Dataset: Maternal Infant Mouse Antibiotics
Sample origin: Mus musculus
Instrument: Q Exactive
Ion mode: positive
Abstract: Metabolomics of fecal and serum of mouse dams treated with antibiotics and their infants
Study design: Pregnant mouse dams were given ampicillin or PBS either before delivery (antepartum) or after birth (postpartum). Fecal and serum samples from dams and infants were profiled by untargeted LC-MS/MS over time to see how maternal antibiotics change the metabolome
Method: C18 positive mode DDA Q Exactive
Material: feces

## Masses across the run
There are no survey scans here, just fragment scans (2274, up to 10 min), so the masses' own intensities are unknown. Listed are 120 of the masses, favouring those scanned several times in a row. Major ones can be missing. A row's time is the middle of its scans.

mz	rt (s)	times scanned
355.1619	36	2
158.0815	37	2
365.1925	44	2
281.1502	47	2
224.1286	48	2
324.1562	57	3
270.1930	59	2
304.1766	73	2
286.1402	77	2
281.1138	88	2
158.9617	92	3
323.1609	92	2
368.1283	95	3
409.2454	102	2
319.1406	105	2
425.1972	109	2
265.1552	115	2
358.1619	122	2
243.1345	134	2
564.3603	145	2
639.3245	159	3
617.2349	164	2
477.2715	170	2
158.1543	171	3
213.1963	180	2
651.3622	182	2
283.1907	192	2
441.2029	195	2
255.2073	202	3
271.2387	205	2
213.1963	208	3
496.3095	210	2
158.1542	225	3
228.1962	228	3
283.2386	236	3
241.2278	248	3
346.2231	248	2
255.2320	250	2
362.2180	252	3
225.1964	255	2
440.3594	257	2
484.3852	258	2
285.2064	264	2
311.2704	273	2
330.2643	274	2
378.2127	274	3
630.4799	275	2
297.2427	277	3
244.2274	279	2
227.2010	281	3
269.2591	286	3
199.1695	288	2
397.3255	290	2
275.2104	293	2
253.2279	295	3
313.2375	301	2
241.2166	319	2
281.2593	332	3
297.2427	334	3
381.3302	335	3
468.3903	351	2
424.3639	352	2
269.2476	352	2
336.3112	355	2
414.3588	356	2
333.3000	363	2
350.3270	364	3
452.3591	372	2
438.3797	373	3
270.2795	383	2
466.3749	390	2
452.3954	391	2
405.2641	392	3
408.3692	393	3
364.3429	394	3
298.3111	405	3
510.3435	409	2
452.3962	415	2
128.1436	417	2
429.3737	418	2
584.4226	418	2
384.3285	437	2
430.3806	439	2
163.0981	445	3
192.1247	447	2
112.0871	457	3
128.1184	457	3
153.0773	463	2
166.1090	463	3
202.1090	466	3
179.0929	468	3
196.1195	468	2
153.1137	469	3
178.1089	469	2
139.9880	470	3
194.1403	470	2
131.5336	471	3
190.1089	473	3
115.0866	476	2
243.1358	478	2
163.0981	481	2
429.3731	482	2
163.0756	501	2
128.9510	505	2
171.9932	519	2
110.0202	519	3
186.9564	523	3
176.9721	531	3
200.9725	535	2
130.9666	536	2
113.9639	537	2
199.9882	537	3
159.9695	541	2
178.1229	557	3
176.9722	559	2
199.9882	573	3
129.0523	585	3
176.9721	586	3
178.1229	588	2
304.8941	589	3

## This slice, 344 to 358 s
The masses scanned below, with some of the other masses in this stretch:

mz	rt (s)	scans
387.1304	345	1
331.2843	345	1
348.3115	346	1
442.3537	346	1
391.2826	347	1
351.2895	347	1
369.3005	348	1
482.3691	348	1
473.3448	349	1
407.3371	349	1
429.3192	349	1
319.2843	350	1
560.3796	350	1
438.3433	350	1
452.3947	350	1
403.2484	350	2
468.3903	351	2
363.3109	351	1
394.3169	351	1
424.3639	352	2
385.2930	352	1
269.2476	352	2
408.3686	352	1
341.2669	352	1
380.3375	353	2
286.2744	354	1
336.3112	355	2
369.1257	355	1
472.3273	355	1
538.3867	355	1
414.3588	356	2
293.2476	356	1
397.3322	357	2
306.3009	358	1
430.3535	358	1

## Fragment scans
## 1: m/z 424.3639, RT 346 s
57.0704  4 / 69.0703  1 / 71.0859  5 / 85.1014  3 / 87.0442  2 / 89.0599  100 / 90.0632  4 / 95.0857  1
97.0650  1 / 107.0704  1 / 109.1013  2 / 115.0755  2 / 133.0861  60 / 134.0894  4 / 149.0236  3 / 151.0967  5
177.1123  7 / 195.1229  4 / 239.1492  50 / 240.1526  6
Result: Likely Laureth-5, CCCCCCCCCCCCOCCOCCOCCOCCOCCO or a close isomer (C22H46O6, [M+NH4]+). (p = 0.78).
Ranked candidates for C22H46O6 [M+NH4]+: Laureth-5, CCCCCCCCCCCCOCCOCCOCCOCCOCCO, p=0.49 | CCCCCCCCCCC(C)OCCOCCOCCOCCOCCO, p=0.17 | CCCCCCCCCC(CC)OCCOCCOCCOCCOCCO, p=0.09 | CCCCCCCC(CCCC)OCCOCCOCCOCCOCCO, p=0.04 | none of these, p=0.21

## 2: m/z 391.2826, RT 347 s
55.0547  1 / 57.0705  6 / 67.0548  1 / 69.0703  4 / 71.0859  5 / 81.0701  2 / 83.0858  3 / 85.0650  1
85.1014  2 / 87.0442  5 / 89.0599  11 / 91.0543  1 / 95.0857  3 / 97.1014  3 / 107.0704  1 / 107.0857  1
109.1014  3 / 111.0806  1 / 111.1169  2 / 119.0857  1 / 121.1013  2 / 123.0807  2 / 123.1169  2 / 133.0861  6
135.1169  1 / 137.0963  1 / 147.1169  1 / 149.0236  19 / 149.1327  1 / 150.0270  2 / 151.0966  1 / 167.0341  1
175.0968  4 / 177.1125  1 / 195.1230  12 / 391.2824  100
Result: C22H40NaO4+; most likely C22H40O4 as [M+Na]+. No structure assigned. Another ion of the same compound would help confirm this. (p = 0.85)

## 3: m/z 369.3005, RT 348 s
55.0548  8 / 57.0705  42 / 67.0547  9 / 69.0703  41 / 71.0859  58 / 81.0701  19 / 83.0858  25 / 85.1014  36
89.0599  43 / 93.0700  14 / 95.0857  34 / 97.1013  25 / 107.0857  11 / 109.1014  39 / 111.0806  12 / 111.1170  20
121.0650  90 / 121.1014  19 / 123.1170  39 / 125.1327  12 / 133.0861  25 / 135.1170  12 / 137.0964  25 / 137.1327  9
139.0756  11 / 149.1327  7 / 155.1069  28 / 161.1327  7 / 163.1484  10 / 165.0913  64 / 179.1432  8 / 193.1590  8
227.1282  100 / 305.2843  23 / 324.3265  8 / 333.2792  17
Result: C22H41O4+; most likely C22H40O4 as [M+H]+. No structure assigned. (p = 0.91)

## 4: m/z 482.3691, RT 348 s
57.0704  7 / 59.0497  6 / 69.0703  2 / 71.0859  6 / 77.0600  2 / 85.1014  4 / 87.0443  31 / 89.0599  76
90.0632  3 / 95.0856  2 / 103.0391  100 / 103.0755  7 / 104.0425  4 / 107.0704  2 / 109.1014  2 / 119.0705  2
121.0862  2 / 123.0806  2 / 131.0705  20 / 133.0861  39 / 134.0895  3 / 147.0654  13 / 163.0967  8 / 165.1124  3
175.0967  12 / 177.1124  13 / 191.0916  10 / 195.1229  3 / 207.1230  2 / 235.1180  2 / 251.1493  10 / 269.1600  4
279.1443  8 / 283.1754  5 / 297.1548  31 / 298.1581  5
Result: C24H52NO8+; most likely C24H48O8 as [M+NH4]+. No structure assigned. (p = 0.98)

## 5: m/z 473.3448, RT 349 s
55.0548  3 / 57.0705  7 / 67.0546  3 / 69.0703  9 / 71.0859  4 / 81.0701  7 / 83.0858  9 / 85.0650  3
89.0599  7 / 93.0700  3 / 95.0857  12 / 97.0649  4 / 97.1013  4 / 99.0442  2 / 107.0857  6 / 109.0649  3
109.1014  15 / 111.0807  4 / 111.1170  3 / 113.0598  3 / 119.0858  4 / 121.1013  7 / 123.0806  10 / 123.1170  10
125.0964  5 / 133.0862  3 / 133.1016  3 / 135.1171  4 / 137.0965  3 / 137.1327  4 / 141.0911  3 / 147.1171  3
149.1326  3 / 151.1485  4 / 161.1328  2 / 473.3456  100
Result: Ion formula probably C24H50NaO7+. Another ion of the same compound would help confirm this. (p = 0.88)

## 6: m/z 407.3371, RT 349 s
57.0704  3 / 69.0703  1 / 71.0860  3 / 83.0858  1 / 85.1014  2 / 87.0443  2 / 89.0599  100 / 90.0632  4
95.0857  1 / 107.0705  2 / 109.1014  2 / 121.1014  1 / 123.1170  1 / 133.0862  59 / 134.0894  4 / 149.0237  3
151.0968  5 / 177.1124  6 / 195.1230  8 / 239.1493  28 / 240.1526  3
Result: Appears at about the same time as scan 1, and the two masses fit one molecule, C22H46O6, as [M+NH4]+ there and [M+H]+ here. C22H46O6, [M+H]+: Laureth-5 or an isomer (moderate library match). CCCCCCCCCCCCOCCOCCOCCOCCOCCO Chain isomers are possible.

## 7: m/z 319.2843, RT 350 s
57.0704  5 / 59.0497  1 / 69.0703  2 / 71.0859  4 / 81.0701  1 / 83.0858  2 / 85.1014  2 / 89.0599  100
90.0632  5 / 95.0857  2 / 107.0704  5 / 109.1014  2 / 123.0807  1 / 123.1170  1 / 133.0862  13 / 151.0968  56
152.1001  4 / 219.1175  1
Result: [M+H]+ of Triethylene Glycol Monododecyl Ether (C18H38O4); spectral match. CCCCCCCCCCCCOCCOCCOCCO The spectrum does not place double bonds or branches.

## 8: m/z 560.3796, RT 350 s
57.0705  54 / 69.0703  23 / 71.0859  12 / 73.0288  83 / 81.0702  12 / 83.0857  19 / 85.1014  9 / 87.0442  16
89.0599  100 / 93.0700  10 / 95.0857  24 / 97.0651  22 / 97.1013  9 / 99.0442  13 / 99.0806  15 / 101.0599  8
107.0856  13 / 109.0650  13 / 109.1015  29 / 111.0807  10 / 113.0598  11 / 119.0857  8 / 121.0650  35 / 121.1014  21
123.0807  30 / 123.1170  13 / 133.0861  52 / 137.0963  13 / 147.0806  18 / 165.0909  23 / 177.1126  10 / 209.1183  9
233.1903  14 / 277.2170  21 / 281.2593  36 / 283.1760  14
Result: Ion formula probably C29H54NO9+. (p = 0.57)

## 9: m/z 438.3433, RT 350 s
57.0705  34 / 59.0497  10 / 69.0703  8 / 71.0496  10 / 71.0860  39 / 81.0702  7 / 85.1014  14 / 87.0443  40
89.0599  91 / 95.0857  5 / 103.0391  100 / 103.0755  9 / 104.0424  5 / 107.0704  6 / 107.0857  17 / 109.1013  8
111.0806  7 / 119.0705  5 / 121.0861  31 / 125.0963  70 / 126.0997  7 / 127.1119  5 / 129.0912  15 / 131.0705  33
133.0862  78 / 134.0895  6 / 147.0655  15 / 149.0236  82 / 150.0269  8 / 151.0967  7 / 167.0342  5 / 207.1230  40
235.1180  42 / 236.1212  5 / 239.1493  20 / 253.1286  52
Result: Ion formula probably C22H48NO7+. (p = 0.65).
Ranked candidates for C22H44O7 [M+NH4]+: 3,6,9,12,15-Pentaoxaheptacosanoicacid, CCCCCCCCCCCCOCCOCCOCCOCCOCC(=O)O, p=0.17 | CCCCCCCCCCCCOC(=O)COCCOCCOCCOCCO (in silico), p=0.07 | none of these, p=0.76

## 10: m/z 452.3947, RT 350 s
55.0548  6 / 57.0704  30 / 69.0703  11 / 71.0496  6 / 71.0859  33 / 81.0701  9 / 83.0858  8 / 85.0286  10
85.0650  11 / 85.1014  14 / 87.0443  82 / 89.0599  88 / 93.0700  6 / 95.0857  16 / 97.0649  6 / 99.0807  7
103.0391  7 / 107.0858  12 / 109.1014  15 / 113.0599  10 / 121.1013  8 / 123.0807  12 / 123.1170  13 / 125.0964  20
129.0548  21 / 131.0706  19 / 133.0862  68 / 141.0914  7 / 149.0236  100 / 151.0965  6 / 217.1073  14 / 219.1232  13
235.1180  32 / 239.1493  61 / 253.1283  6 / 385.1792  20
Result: Ion formula probably C24H54NO6+. (p = 0.58).
Ranked candidates for C24H50O6 [M+NH4]+: CCCCCCCCCCCCCCOCCOCCOCCOCCOCCO, p=0.38 | none of these, p=0.62

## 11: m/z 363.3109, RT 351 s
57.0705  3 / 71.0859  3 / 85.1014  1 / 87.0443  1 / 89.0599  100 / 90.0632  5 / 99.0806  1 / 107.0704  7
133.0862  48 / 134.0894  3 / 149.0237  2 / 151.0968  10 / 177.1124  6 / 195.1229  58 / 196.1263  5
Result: Tentatively 3,6,9,12-Tetraoxatetracosan-1-ol, CCCCCCCCCCCCOCCOCCOCCOCCO or a related isomer (C20H42O5, [M+H]+). (p = 0.50)

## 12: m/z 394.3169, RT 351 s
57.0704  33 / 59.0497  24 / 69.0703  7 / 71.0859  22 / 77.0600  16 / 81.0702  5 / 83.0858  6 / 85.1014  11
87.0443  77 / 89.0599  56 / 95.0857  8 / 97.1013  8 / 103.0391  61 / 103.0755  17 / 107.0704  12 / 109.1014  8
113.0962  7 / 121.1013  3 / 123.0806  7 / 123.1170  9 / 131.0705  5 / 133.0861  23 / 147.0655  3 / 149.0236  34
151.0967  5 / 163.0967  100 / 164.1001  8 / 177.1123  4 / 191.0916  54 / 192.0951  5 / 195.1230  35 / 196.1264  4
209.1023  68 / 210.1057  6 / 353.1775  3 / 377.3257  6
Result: C20H44NO6+; most likely C20H40O6 as [M+NH4]+. No structure assigned. (p = 0.98).
Ranked candidates for C20H40O6 [M+NH4]+: CCCCCCCCCCCCOC(=O)COCCOCCOCCO (in silico), p=0.10 | 2-[2-[2-(2-dodecoxyethoxy)ethoxy]ethoxy]acetic acid, CCCCCCCCCCCCOCCOCCOCCOCC(=O)O, p=0.04 | none of these, p=0.86

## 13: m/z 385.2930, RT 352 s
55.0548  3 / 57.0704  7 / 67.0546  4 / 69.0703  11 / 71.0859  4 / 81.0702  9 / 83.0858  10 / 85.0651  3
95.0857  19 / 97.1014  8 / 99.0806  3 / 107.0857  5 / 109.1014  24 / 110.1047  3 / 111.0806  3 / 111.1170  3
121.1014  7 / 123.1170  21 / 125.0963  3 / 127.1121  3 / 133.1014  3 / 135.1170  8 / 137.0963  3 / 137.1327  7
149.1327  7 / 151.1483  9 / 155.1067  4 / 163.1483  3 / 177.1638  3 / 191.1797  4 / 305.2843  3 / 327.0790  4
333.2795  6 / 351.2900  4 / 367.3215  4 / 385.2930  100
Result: Comes out with scan 11, and together they fit one molecule, C20H42O5, as [M+H]+ there and [M+Na]+ here. So this ion is probably C20H42NaO5+.

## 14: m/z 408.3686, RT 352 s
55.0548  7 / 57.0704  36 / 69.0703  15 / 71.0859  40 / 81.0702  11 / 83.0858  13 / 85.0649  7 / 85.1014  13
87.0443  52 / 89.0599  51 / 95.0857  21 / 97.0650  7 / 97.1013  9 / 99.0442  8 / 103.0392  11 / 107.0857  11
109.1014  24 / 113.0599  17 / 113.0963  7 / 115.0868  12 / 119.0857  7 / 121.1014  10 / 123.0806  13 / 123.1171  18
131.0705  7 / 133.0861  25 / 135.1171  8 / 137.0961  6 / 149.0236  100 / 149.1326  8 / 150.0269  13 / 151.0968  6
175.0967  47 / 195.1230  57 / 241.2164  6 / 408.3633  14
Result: C22H50NO5+; most likely C22H46O5 as [M+NH4]+. No structure assigned. (p = 0.71).
Ranked candidates for C22H46O5 [M+NH4]+: 2-[2-[2-(2-tetradecoxyethoxy)ethoxy]ethoxy]ethanol, CCCCCCCCCCCCCCOCCOCCOCCOCCO, p=0.26 | 2-[2-[2-(2-tetradecan-6-yloxyethoxy)ethoxy]ethoxy]ethanol, CCCCCCCCC(CCCCC)OCCOCCOCCOCCO, p=0.03 | none of these, p=0.71

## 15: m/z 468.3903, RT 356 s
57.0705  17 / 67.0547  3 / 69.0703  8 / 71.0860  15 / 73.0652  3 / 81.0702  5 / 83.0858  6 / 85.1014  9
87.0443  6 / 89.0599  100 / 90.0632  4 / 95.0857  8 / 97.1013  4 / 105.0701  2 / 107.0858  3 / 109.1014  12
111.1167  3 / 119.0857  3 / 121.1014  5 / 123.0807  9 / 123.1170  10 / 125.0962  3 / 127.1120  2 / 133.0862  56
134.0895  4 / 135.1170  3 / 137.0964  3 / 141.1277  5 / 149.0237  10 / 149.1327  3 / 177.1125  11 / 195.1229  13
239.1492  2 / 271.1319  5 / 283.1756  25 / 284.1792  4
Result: Tentatively Hexaethylene glycol monododecyl ether, CCCCCCCCCCCCOCCOCCOCCOCCOCCOCCO or a related isomer (C24H50O7, [M+NH4]+). (p = 0.53)

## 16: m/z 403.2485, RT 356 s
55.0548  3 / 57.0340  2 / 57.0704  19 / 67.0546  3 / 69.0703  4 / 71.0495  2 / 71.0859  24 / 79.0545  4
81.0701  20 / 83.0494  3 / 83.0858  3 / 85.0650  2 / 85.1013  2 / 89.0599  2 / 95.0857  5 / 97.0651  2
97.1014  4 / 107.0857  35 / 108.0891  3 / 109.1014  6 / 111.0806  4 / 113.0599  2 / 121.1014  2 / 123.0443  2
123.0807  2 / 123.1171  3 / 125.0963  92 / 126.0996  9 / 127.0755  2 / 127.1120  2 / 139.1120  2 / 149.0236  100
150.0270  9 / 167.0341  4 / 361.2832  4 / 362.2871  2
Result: C24H35O5+; most likely C24H34O5 as [M+H]+. No structure assigned. (p = 0.85)

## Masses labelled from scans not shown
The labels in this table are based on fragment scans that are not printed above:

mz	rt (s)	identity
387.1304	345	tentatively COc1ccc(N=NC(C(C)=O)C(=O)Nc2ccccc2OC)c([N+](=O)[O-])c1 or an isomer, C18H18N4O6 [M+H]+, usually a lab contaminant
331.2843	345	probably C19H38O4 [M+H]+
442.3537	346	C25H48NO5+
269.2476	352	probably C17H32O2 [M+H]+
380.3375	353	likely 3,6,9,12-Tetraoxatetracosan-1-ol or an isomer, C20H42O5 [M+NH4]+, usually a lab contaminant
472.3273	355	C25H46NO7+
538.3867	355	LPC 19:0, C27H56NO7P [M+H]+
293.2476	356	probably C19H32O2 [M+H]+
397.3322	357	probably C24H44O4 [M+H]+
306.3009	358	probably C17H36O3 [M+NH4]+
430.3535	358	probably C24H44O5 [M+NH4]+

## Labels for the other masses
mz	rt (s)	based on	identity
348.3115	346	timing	probably [M+NH4]+ of the molecule that gives 331.2843 (C19H38O4)
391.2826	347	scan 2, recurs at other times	probably C22H40O4 [M+Na]+ (perhaps background, or a peak's tail)
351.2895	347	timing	probably [M+H-H2O]+ of the molecule that gives 369.3005 (C22H40O4)
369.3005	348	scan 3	probably C22H40O4 [M+H]+
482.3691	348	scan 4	probably C24H48O8 [M+NH4]+
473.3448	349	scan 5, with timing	probably [M+Na]+ of the molecule that gives 468.3903 (tentatively Hexaethylene glycol monododecyl ether or an isomer), usually a lab contaminant
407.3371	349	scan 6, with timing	probably [M+H]+ of the molecule that gives 424.3639 (likely Laureth-5 or an isomer), usually a lab contaminant
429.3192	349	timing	probably [M+Na]+ of the molecule that gives 424.3639 (likely Laureth-5 or an isomer), usually a lab contaminant
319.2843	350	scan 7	putatively Triethylene Glycol Monododecyl Ether or an isomer, C18H38O4 [M+H]+, usually a lab contaminant
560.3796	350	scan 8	tentatively C29H54NO9+
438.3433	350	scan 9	tentatively C22H48NO7+
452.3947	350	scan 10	tentatively C24H54NO6+
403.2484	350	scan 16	probably C24H34O5 [M+H]+
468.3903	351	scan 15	tentatively Hexaethylene glycol monododecyl ether or an isomer, C24H50O7 [M+NH4]+, usually a lab contaminant
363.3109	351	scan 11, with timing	probably [M+H]+ of the molecule that gives 380.3375 (likely 3,6,9,12-Tetraoxatetracosan-1-ol or an isomer), usually a lab contaminant
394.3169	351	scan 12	probably C20H40O6 [M+NH4]+
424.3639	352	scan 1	likely Laureth-5 or an isomer, C22H46O6 [M+NH4]+, usually a lab contaminant
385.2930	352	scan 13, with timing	probably [M+Na]+ of the molecule that gives 380.3375 (likely 3,6,9,12-Tetraoxatetracosan-1-ol or an isomer), usually a lab contaminant
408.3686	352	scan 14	probably C22H46O5 [M+NH4]+
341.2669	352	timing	probably [M+Na]+ of the molecule that gives 319.2843 (putatively Triethylene Glycol Monododecyl Ether or an isomer), usually a lab contaminant
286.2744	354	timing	probably [M+NH4]+ of the molecule that gives 269.2476 (C17H32O2)
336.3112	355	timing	probably [M+NH4]+ of the molecule that gives 319.2843 (putatively Triethylene Glycol Monododecyl Ether or an isomer), usually a lab contaminant
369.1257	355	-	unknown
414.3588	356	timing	probably [M+NH4]+ of the molecule that gives 397.3322 (C24H44O4)

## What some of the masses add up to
- At 345 s, 2 masses probably come from one molecule, C19H38O4: 331.2843 [M+H]+ and 348.3115 [M+NH4]+.
- At 348 s, 2 masses probably come from one molecule, C22H40O4: 369.3005 [M+H]+ and 351.2895 [M+H-H2O]+.
- At 350 s, 3 masses probably come from one molecule, putatively Triethylene Glycol Monododecyl Ether or an isomer (C18H38O4), usually a lab contaminant: 319.2843 [M+H]+, 341.2669 [M+Na]+ and 336.3112 [M+NH4]+.
- At 351 s, 2 masses probably come from one molecule, tentatively Hexaethylene glycol monododecyl ether or an isomer (C24H50O7), usually a lab contaminant: 468.3903 [M+NH4]+ and 473.3448 [M+Na]+.
- At 352 s, 3 masses probably come from one molecule, likely Laureth-5 or an isomer (C22H46O6), usually a lab contaminant: 424.3639 [M+NH4]+, 407.3371 [M+H]+ and 429.3192 [M+Na]+.
- At 352 s, 2 masses probably come from one molecule, C17H32O2: 269.2476 [M+H]+ and 286.2744 [M+NH4]+.
- At 353 s, 3 masses probably come from one molecule, likely 3,6,9,12-Tetraoxatetracosan-1-ol or an isomer (C20H42O5), usually a lab contaminant: 380.3375 [M+NH4]+, 363.3109 [M+H]+ and 385.2930 [M+Na]+.
- At 357 s, 2 masses probably come from one molecule, C24H44O4: 397.3322 [M+H]+ and 414.3588 [M+NH4]+.